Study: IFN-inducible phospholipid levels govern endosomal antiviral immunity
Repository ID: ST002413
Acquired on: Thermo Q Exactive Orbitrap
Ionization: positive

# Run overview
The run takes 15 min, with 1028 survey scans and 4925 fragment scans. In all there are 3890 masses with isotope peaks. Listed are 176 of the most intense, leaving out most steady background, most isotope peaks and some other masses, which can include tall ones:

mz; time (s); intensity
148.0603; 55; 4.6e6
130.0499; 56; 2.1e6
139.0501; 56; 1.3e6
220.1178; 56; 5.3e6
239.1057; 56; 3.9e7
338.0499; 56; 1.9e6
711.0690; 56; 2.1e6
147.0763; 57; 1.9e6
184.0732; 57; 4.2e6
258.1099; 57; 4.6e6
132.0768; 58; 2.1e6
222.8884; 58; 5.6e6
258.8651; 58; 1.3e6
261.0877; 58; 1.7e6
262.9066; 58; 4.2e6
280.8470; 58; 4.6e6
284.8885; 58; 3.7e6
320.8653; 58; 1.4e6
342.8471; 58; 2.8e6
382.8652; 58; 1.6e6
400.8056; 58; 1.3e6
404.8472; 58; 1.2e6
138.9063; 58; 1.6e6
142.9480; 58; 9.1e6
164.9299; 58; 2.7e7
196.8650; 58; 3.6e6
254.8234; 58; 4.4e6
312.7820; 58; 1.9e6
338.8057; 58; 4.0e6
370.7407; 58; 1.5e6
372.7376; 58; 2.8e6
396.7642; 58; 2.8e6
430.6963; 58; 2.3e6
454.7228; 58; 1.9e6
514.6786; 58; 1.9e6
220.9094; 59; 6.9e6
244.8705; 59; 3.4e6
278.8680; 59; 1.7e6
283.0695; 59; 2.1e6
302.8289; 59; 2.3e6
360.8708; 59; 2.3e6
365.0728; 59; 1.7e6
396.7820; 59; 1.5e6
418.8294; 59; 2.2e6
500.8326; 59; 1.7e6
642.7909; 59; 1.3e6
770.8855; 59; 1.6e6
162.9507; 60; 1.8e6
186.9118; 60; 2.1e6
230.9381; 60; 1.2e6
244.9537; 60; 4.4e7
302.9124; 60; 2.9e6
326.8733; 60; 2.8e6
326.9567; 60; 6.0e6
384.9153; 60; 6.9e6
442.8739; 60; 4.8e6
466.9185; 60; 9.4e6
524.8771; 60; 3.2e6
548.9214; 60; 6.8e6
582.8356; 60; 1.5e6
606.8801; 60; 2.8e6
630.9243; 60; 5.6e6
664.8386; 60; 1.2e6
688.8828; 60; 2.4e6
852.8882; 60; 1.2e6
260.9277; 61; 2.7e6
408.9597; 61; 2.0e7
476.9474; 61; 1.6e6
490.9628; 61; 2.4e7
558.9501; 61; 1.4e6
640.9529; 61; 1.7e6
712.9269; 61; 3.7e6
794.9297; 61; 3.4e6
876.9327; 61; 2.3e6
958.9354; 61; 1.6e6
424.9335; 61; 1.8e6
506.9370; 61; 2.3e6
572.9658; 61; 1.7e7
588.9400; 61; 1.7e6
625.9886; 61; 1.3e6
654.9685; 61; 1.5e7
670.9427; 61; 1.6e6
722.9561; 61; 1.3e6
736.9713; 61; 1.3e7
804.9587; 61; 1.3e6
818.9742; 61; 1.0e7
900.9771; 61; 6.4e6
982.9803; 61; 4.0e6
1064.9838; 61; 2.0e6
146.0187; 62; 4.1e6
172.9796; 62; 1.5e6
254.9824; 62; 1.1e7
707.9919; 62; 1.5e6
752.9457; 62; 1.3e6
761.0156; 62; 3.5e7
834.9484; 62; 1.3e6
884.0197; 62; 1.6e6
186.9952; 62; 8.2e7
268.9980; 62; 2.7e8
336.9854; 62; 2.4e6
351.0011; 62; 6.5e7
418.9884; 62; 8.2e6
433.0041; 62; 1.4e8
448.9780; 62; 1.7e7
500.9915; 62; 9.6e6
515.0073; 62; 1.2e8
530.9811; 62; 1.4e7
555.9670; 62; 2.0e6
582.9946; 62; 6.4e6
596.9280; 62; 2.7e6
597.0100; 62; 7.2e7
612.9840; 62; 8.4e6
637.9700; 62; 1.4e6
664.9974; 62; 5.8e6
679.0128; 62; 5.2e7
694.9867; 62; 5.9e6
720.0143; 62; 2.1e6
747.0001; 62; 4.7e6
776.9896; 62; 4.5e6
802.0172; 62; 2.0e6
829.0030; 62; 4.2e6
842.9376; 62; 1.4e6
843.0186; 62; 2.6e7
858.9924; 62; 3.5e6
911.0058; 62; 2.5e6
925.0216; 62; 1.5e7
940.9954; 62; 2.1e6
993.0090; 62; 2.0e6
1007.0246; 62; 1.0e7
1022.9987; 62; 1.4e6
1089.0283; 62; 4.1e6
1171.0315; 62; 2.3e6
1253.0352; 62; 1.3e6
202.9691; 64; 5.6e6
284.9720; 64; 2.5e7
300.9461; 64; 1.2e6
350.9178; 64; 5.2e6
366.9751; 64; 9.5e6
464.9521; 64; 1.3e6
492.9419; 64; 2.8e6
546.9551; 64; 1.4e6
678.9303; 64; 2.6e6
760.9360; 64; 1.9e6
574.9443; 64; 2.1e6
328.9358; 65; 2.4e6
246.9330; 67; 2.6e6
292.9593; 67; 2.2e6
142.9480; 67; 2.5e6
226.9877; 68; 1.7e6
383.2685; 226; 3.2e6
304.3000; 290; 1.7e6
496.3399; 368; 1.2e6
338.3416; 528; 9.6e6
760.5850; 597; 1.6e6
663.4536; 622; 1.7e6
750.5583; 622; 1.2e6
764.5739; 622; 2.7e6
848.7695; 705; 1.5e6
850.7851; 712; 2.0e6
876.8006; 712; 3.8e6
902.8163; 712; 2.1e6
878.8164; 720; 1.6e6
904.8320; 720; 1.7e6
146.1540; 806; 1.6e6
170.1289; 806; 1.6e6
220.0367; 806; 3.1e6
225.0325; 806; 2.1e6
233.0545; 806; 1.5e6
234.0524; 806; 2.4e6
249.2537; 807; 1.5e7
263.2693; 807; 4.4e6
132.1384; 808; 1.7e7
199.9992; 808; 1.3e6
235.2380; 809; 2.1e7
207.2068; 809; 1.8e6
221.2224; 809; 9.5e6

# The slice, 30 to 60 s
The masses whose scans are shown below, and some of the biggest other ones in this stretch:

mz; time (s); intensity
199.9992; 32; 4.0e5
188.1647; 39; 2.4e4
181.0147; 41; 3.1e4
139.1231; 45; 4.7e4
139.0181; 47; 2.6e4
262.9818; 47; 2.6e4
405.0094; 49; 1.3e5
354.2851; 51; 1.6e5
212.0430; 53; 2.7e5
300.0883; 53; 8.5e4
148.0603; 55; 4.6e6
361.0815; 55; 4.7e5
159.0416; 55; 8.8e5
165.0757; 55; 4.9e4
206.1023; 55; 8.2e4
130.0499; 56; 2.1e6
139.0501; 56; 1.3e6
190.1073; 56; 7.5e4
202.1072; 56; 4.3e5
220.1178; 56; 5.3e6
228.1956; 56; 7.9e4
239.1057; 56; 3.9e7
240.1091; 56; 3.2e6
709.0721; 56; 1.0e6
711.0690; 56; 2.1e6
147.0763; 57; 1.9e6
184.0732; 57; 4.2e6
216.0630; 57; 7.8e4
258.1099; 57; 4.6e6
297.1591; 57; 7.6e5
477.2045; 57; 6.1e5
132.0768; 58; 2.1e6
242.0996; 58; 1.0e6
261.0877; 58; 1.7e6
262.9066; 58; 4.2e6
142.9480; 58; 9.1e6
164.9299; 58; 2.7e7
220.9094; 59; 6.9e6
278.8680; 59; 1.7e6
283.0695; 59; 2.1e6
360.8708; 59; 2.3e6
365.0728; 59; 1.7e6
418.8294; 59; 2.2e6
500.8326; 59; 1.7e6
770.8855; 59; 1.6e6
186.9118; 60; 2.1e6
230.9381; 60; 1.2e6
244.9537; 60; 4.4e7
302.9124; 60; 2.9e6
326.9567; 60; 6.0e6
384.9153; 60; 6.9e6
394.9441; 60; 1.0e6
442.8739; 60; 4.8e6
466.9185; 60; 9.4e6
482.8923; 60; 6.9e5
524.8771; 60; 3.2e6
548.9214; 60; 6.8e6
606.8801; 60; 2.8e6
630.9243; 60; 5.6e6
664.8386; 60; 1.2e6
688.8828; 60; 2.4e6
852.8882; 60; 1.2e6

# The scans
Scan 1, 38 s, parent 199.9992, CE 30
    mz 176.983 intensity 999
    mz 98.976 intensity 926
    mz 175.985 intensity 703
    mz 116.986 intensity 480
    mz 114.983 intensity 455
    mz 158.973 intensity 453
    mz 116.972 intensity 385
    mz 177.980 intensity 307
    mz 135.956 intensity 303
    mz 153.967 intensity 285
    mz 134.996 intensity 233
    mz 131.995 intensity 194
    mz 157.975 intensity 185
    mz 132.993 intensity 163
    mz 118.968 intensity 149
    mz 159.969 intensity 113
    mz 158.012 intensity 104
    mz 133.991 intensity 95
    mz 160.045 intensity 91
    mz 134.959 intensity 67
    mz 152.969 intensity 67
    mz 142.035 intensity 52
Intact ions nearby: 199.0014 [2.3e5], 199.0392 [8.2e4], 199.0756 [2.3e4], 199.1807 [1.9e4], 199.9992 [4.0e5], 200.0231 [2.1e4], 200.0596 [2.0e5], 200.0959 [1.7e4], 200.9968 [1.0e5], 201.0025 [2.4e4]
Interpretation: Reads as inorganic or metal-containing ion.

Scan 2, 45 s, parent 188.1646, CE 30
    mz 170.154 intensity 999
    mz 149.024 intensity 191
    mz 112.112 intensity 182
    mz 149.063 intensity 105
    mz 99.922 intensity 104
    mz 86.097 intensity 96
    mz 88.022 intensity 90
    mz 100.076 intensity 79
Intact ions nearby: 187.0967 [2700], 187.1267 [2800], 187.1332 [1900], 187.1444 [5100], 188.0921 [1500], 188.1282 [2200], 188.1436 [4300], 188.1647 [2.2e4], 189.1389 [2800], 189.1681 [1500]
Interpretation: Best ion formula, uncertain: C10H22NO2+. Another ion of the same compound would help confirm this.
Peak formulas, by exact mass:
- m/z 170.154 C10H20NO+ (H2O lost)
- m/z 112.112 C7H14N+ (C3H8O2 lost)
- m/z 100.076 C5H10NO+ (C5H12O lost)
- m/z 86.097 C5H12N+

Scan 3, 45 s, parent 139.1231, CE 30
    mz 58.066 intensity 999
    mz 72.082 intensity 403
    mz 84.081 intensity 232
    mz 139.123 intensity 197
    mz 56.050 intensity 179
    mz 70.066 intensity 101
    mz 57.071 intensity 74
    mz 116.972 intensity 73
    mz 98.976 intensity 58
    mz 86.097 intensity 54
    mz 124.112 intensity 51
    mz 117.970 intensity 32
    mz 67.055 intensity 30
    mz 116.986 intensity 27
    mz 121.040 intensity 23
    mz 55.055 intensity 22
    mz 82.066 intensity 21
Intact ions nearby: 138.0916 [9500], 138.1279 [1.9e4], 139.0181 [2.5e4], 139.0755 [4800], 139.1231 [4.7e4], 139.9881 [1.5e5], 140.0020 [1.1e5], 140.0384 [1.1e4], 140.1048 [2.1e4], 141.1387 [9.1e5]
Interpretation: Composition C8H15N2+; not identified further.
Peak formulas, by exact mass:
- m/z 139.123 C8H15N2+ precursor
- m/z 86.097 C5H12N+ (C3H3N lost)
- m/z 84.081 C5H10N+ (C3H5N lost)
- m/z 72.082 C4H10N+ (C4H5N lost)
- m/z 70.066 C4H8N+ (C4H7N lost)
- m/z 58.066 C3H8N+ (C5H7N lost)
- m/z 57.071 C4H9+ (C4H6N2 lost)
- m/z 56.050 C3H6N+ (C5H9N lost)

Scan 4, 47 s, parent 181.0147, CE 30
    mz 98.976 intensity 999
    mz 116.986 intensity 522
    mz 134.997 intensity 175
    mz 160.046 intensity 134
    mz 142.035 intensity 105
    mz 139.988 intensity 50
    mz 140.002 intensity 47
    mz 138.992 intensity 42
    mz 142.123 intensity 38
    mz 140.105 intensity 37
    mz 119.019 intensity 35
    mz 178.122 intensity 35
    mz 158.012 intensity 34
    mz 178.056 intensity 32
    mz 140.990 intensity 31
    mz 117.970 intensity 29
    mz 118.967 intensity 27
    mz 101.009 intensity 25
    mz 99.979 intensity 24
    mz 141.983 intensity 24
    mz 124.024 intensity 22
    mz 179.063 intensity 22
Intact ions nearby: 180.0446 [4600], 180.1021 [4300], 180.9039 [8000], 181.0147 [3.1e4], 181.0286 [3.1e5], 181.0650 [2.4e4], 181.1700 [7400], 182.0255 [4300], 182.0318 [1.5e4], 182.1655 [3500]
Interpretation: Probably not a sample metabolite as such: calcium adduct ion, CaC5H10O3Na+. The spectrum may be mixed.

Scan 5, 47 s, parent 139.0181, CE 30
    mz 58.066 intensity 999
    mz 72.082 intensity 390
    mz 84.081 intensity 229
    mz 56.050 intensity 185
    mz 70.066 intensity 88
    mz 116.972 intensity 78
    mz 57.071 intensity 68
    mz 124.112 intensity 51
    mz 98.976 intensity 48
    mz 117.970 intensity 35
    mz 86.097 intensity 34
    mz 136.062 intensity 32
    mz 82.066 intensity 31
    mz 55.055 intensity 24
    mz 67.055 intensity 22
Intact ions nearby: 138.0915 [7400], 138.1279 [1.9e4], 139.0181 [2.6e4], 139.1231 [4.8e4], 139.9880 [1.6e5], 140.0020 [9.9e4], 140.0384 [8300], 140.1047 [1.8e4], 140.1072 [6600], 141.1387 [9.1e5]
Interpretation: Unknown. The spectrum may be mixed.

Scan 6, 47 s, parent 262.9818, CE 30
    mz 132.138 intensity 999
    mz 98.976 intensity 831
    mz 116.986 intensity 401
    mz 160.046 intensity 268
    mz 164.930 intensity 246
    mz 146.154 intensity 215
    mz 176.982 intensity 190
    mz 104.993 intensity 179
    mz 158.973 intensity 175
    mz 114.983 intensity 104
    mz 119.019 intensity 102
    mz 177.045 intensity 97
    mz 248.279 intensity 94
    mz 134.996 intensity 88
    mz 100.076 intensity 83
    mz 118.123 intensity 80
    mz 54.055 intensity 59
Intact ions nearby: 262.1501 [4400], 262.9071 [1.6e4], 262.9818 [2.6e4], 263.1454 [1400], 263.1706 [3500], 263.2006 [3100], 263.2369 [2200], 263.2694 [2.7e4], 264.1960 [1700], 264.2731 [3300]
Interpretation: No confident match or formula. The spectrum may be mixed.

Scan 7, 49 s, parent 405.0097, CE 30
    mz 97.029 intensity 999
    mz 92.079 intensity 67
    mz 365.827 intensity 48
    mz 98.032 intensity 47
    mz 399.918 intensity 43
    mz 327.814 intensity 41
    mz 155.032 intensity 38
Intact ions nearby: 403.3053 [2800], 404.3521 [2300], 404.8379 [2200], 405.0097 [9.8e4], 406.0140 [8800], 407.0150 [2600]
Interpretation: Tentatively Uridine 5'-diphosphate, O=c1ccn(C2OC(COP(=O)(O)OP(=O)(O)O)C(O)C2O)c(=O)[nH]1 (C9H14N2O12P2, [M+H]+). A better scan would help confirm this.
Chance of each structure for C9H14N2O12P2 [M+H]+:
- Uridine 5'-diphosphate, O=c1ccn(C2OC(COP(=O)(O)OP(=O)(O)O)C(O)C2O)c(=O)[nH]1 57%
- O=c1ccn(C2OC(CO)C(OP(=O)(O)OP(=O)(O)O)C2O)c(=O)[nH]1 5%
- O=c1ccn(C2OC(COP(=O)(O)O)C(OP(=O)(O)O)C2O)c(=O)[nH]1 3%
- none of these 35%
Peak formulas, by exact mass:
- m/z 97.029 C5H5O2+

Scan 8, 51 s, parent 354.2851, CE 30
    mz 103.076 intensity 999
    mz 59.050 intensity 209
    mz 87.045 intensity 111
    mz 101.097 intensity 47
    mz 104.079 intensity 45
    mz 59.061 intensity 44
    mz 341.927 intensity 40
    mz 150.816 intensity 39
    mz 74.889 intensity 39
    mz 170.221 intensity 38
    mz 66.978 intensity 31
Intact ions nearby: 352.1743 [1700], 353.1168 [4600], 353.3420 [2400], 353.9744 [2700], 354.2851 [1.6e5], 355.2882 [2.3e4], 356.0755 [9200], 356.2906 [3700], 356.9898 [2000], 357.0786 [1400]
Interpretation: Ion C17H40NO6+, likely [M+NH4]+ of C17H36O6; structure open.
Chance of each structure for C17H36O6 [M+NH4]+:
- CCCCOCCOCCOCOCCOCCOCCCC 40%
- none of these 60%
Peak formulas, by exact mass:
- m/z 103.076 C5H11O2+
- m/z 101.097 C6H13O+
- m/z 87.045 C4H7O2+
- m/z 59.050 C3H7O+

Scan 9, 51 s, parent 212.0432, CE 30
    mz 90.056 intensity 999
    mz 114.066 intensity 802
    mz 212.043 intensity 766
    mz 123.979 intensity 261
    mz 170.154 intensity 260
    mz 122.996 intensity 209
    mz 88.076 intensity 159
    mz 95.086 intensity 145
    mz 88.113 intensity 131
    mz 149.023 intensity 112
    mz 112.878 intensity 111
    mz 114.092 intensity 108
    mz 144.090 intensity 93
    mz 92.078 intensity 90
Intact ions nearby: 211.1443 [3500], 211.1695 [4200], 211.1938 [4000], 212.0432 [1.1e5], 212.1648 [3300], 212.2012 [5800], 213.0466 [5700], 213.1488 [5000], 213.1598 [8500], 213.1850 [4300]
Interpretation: Likely Phosphocreatine, CN(CC(=O)O)C(=N)NP(=O)(O)O (C4H10N3O5P, [M+H]+).
Chance of each structure for C4H10N3O5P [M+H]+:
- Phosphocreatine, CN(CC(=O)O)C(=N)NP(=O)(O)O 85%
- none of these 15%
Peak formulas, by exact mass:
- m/z 212.043 C4H11N3O5P+ precursor
- m/z 123.979 CH3NO4P+ (C3H8N2O lost)
- m/z 114.066 C4H8N3O+ (H3PO4 lost)
- m/z 90.056 C3H8NO2+
- m/z 88.076 C4H10NO+

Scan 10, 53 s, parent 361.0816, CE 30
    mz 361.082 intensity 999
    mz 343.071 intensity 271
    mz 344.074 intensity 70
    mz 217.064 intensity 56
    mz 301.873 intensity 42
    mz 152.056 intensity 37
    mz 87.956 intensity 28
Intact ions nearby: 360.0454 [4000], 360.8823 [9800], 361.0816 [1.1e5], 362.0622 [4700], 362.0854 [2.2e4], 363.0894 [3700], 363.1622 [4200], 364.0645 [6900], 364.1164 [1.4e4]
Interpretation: Precursor loses H2O to 343.071. Tentative formulas, best first: C12H17N4O7S+, score 0.18.

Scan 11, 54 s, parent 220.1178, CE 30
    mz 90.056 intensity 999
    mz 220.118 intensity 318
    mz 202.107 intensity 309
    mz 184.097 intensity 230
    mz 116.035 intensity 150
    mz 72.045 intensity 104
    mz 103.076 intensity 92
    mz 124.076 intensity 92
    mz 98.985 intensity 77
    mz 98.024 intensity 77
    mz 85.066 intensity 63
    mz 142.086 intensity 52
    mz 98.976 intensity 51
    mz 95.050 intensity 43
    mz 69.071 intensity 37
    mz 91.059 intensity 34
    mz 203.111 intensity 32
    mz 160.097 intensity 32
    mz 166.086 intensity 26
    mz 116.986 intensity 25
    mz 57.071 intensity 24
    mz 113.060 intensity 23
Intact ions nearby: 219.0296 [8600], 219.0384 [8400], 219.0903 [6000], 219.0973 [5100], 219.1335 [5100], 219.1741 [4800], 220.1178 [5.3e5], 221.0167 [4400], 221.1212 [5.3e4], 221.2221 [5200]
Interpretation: C9H17NO5, seen as [M+H]+. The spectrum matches pantothenic acid, CC(C)(CO)C(O)C(=O)NCCC(=O)O (MSI level 2).
Peak formulas, by exact mass:
- m/z 220.118 C9H18NO5+ precursor
- m/z 202.107 C9H16NO4+ (H2O lost)
- m/z 184.097 C9H14NO3+ (2 H2O lost)
- m/z 166.086 C9H12NO2+ (3 H2O lost)
- m/z 160.097 C7H14NO3+ (*CNC(=O)C(O)C(C)(C)CO)
- m/z 142.086 C7H12NO2+ (C2H6O3 lost)
- m/z 124.076 C7H10NO+
- m/z 116.035 C4H6NO3+ (*C(=O)NCCC(=O)O)
- m/z 113.060 C6H9O2+
- m/z 103.076 C5H11O2+ (*C(O)C(C)(C)CO)
- m/z 98.024 C4H4NO2+
- m/z 95.050 C6H7O+
- m/z 90.056 C3H8NO2+
- m/z 85.066 C5H9O+
- m/z 72.045 C3H6NO+
- m/z 69.071 C5H9+
- m/z 57.071 C4H9+

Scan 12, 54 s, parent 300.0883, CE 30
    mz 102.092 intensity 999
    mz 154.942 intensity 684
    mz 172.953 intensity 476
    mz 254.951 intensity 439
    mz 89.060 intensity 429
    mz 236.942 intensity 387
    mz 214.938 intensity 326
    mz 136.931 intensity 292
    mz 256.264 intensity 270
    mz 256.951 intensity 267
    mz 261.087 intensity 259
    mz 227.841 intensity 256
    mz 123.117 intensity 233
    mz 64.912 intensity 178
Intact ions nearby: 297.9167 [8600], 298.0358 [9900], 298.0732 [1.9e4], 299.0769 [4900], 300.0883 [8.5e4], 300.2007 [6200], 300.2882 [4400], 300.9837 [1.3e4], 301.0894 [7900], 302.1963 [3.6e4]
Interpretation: Fragments with one fitting formula: 123.117 C9H15+, 102.092 C5H12NO+, 89.060 C4H9O2+. Commonly read as 89.060 (polyethylene glycol unit), though other structures fit.

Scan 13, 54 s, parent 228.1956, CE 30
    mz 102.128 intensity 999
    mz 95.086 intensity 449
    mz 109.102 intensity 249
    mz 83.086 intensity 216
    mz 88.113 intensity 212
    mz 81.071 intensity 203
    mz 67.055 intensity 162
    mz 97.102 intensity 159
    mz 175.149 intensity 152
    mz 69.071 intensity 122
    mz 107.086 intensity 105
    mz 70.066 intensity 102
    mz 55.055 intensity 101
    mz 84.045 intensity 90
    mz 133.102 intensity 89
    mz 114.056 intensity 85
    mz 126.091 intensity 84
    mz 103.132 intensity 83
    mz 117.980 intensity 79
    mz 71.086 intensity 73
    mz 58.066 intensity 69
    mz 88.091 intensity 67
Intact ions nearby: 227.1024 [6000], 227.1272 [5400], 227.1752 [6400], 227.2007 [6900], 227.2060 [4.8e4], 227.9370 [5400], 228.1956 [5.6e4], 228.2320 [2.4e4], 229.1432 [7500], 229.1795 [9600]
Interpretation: Composition C13H26NO2+; not identified further.
Peak formulas, by exact mass:
- m/z 175.149 C13H19+ (2 H2O + NH3 lost)
- m/z 133.102 C10H13+
- m/z 109.102 C8H13+
- m/z 107.086 C8H11+
- m/z 97.102 C7H13+
- m/z 95.086 C7H11+
- m/z 83.086 C6H11+
- m/z 81.071 C6H9+
- m/z 71.086 C5H11+
- m/z 69.071 C5H9+
- m/z 67.055 C5H7+
- m/z 55.055 C4H7+

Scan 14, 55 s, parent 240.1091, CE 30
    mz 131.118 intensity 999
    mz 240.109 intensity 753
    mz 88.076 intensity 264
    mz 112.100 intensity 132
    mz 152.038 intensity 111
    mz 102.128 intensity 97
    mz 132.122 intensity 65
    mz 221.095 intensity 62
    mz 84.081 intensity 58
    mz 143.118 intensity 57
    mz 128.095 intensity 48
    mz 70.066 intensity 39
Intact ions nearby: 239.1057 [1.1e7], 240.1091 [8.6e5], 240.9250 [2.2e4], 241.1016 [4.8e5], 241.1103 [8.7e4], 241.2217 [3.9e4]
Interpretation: Likely 4-(2-Hydroxyethyl)-1-piperazineethanesulfonic acid, O=S(=O)(O)CCN1CCN(CCO)CC1 (C8H18N2O4S, [M+H]+). Class: Diazinanes. The selected precursor is its M+1 isotope peak.

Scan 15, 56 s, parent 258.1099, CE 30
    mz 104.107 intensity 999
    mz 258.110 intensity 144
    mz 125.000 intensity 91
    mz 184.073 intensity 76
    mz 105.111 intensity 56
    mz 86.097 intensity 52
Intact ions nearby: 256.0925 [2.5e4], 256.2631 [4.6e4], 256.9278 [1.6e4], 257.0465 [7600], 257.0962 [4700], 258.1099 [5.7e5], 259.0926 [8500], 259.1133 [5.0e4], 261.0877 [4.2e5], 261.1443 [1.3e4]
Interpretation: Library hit: Glycero-3-phosphocholine; C8H21NO6P; [M]+; [N+](C)(C)(C)CCOP(=O)(O)OCC(O)CO.
Peak formulas, by exact mass:
- m/z 258.110 C8H21NO6P+ precursor
- m/z 184.073 C5H15NO4P+ (C3H6O2 lost)
- m/z 125.000 C2H6O4P+
- m/z 104.107 C5H14NO+
- m/z 86.097 C5H12N+

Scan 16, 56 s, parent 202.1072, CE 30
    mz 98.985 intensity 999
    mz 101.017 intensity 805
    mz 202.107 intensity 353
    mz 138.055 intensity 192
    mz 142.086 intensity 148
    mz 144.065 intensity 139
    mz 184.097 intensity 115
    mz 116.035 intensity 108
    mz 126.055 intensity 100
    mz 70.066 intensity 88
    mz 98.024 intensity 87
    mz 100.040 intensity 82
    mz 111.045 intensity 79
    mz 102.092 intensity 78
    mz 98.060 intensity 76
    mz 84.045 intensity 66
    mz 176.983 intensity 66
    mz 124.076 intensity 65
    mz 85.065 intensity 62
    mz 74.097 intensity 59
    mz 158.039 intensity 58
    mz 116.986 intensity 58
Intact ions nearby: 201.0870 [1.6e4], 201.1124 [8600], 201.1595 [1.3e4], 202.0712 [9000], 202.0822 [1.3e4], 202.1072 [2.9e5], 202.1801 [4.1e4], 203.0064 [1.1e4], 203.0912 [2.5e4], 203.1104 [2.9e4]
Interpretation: Comes out with scan 11, whose fragments include this mass, so it may be a piece formed before the scan. Without that clue: Best ion formula, uncertain: C9H16NO4+. Another ion of the same compound would help confirm this. Some main peaks are unassigned, so the spectrum may be mixed.

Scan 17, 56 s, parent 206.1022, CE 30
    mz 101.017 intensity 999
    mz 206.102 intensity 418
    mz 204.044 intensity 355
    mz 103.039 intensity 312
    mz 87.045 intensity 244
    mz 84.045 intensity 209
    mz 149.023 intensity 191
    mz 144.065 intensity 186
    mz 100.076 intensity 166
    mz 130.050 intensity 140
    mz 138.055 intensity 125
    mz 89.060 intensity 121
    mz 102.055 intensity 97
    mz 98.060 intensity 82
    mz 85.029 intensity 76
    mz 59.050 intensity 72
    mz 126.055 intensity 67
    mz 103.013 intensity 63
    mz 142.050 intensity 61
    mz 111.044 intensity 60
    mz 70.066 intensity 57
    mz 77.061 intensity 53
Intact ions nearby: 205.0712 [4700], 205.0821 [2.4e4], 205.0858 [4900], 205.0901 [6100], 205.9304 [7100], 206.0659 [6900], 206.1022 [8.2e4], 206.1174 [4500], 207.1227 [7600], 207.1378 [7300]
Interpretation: Ion C8H16NO5+, likely [M+H]+ of C8H15NO5; structure open.

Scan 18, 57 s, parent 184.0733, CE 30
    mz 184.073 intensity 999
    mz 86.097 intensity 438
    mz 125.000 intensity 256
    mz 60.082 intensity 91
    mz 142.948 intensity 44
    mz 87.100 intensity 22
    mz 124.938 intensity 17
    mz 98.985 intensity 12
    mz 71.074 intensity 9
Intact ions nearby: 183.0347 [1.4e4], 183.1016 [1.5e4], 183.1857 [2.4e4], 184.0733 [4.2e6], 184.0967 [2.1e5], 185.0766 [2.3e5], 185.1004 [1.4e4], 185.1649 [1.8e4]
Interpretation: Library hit: Phosphocholine; C5H15NO4P; [M]+; C[N+](C)(C)CCOP(=O)(O)O.
Peak formulas, by exact mass:
- m/z 184.073 C5H15NO4P+ precursor
- m/z 125.000 C2H6O4P+ (C3H9N lost)
- m/z 98.985 H4O4P+ (C5H11N lost)
- m/z 86.097 C5H12N+ (H3PO4 lost)
- m/z 60.082 C3H10N+ protonated trimethylamine

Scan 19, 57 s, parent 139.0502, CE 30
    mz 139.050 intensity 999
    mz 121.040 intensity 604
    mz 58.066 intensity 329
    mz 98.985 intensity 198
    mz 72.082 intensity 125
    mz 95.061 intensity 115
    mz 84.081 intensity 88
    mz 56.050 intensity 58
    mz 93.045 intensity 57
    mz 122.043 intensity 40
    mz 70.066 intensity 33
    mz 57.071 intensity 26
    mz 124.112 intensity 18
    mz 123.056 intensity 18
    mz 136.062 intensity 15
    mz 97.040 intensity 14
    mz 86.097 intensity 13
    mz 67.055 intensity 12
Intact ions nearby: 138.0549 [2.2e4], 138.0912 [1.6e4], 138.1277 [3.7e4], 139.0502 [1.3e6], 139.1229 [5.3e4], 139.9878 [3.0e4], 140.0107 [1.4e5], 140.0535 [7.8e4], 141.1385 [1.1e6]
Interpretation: [M+H]+ of C6H6N2O2; a weak lead is Urocanic acid, O=C(O)C=Cc1cnc[nH]1 or something close to it.

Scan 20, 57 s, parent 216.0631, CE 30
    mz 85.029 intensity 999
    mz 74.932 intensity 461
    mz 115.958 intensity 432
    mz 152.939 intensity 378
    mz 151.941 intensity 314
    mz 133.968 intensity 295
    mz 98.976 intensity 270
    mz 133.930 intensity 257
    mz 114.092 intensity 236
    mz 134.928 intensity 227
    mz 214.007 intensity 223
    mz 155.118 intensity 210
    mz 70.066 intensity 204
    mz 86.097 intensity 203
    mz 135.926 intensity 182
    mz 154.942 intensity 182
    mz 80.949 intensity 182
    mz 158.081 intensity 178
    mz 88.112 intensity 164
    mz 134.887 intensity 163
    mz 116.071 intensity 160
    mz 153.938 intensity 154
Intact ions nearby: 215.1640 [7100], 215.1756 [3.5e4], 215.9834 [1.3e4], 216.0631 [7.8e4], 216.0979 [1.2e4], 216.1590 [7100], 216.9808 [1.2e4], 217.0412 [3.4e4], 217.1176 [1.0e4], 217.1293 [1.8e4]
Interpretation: Best ion formula, uncertain: C5H15NO6P+. This spectrum alone may not be enough to confirm it. Some main peaks are unassigned, so the spectrum may be mixed.

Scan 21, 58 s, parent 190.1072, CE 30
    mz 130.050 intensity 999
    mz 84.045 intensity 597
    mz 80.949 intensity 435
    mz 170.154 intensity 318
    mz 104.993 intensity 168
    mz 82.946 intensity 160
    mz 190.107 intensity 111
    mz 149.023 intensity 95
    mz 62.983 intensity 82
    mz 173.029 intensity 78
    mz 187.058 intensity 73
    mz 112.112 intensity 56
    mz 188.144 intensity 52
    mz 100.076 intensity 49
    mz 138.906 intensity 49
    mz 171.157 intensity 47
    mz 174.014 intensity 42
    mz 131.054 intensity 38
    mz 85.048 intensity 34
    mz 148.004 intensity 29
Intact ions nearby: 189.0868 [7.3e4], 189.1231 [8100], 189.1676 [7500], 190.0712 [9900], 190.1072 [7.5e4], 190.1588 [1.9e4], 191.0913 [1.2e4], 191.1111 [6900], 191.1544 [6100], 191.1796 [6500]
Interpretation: Best ion formula, uncertain: C8H16NO4+. Class: Carboxylic acids and derivatives.
Peak formulas, by exact mass:
- m/z 190.107 C8H16NO4+ precursor
- m/z 130.050 C5H8NO3+ (C3H8O lost)
- m/z 112.112 C7H14N+ (CH2O4 lost)
- m/z 100.076 C5H10NO+ (C3H6O3 lost)
- m/z 84.045 C4H6NO+

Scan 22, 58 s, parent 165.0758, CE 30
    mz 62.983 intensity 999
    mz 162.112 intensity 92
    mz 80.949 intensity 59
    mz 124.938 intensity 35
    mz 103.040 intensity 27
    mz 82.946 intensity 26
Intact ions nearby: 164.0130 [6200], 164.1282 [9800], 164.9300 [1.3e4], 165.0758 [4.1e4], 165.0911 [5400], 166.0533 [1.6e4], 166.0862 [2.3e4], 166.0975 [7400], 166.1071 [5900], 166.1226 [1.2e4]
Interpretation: Best ion formula, uncertain: C6H13O5+. A better scan would help confirm this.

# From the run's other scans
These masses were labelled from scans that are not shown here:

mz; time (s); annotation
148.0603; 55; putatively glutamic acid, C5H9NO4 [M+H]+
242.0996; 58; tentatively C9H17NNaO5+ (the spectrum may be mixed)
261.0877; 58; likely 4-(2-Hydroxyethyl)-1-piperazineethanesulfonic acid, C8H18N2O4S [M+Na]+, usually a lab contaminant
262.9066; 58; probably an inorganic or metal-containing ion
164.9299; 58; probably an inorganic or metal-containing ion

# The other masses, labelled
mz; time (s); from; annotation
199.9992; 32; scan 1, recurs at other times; probably an inorganic or metal-containing ion (perhaps background, or a peak's tail)
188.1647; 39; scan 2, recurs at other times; tentatively C10H22NO2+ (perhaps background, or a peak's tail)
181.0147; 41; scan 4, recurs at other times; probably a calcium adduct ion (perhaps background, or a peak's tail)
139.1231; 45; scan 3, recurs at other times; C8H15N2+ (perhaps background, or a peak's tail)
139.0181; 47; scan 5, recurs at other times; no label (perhaps background, or a peak's tail)
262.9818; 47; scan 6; no label
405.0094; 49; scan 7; tentatively Uridine 5'-diphosphate, C9H14N2O12P2 [M+H]+
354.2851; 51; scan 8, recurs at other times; probably C17H36O6 [M+NH4]+ (perhaps background, or a peak's tail)
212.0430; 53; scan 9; likely Phosphocreatine, C4H10N3O5P [M+H]+
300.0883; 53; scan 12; no label
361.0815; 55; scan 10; no label
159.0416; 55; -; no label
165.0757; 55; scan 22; tentatively C6H13O5+
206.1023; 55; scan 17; probably C8H15NO5 [M+H]+
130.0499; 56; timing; probably [M+H-H2O]+ of the molecule that gives 148.0603 (putatively glutamic acid)
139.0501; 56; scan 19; tentatively Urocanic acid or an isomer, C6H6N2O2 [M+H]+
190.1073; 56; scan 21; tentatively C8H16NO4+
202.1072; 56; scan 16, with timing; C9H16NO4+, probably an in-source fragment of the molecule that gives 220.1178 (putatively pantothenic acid)
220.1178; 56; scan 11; putatively pantothenic acid, C9H17NO5 [M+H]+
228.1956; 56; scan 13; C13H26NO2+
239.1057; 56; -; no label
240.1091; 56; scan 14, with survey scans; probably an isotope peak of 239.1057
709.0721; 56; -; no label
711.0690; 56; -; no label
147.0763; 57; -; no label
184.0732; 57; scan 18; putatively Phosphocholine, C5H15NO4P [M]+
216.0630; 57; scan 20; tentatively C5H15NO6P+ (the spectrum may be mixed)
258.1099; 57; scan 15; putatively Glycero-3-phosphocholine, C8H21NO6P [M]+
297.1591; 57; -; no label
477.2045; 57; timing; probably [2M+H]+ of the molecule that gives 261.0877 (C8H18N2O4S), usually a lab contaminant
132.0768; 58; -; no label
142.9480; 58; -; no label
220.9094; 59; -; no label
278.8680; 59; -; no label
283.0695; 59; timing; probably [M+2Na-H]+ of the molecule that gives 261.0877 (C8H18N2O4S), usually a lab contaminant
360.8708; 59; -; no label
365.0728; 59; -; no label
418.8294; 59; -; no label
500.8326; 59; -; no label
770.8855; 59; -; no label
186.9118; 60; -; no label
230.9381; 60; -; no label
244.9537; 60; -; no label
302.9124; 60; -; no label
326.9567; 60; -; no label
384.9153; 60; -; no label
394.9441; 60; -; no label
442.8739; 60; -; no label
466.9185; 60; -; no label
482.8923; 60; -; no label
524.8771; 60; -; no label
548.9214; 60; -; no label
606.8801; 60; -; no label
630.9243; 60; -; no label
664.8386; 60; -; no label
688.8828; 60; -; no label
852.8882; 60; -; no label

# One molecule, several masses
- At 55 s, 2 masses probably come from one molecule, putatively glutamic acid (C5H9NO4): 148.0603 [M+H]+ and 130.0499 [M+H-H2O]+.
- At 56 s, 2 masses probably come from one molecule, putatively pantothenic acid (C9H17NO5): 220.1178 [M+H]+ and 202.1072 fragment.
- At 58 s, 3 masses probably come from one molecule, likely 4-(2-Hydroxyethyl)-1-piperazineethanesulfonic acid (C8H18N2O4S), usually a lab contaminant: 261.0877 [M+Na]+, 283.0695 [M+2Na-H]+ and 477.2045 [2M+H]+.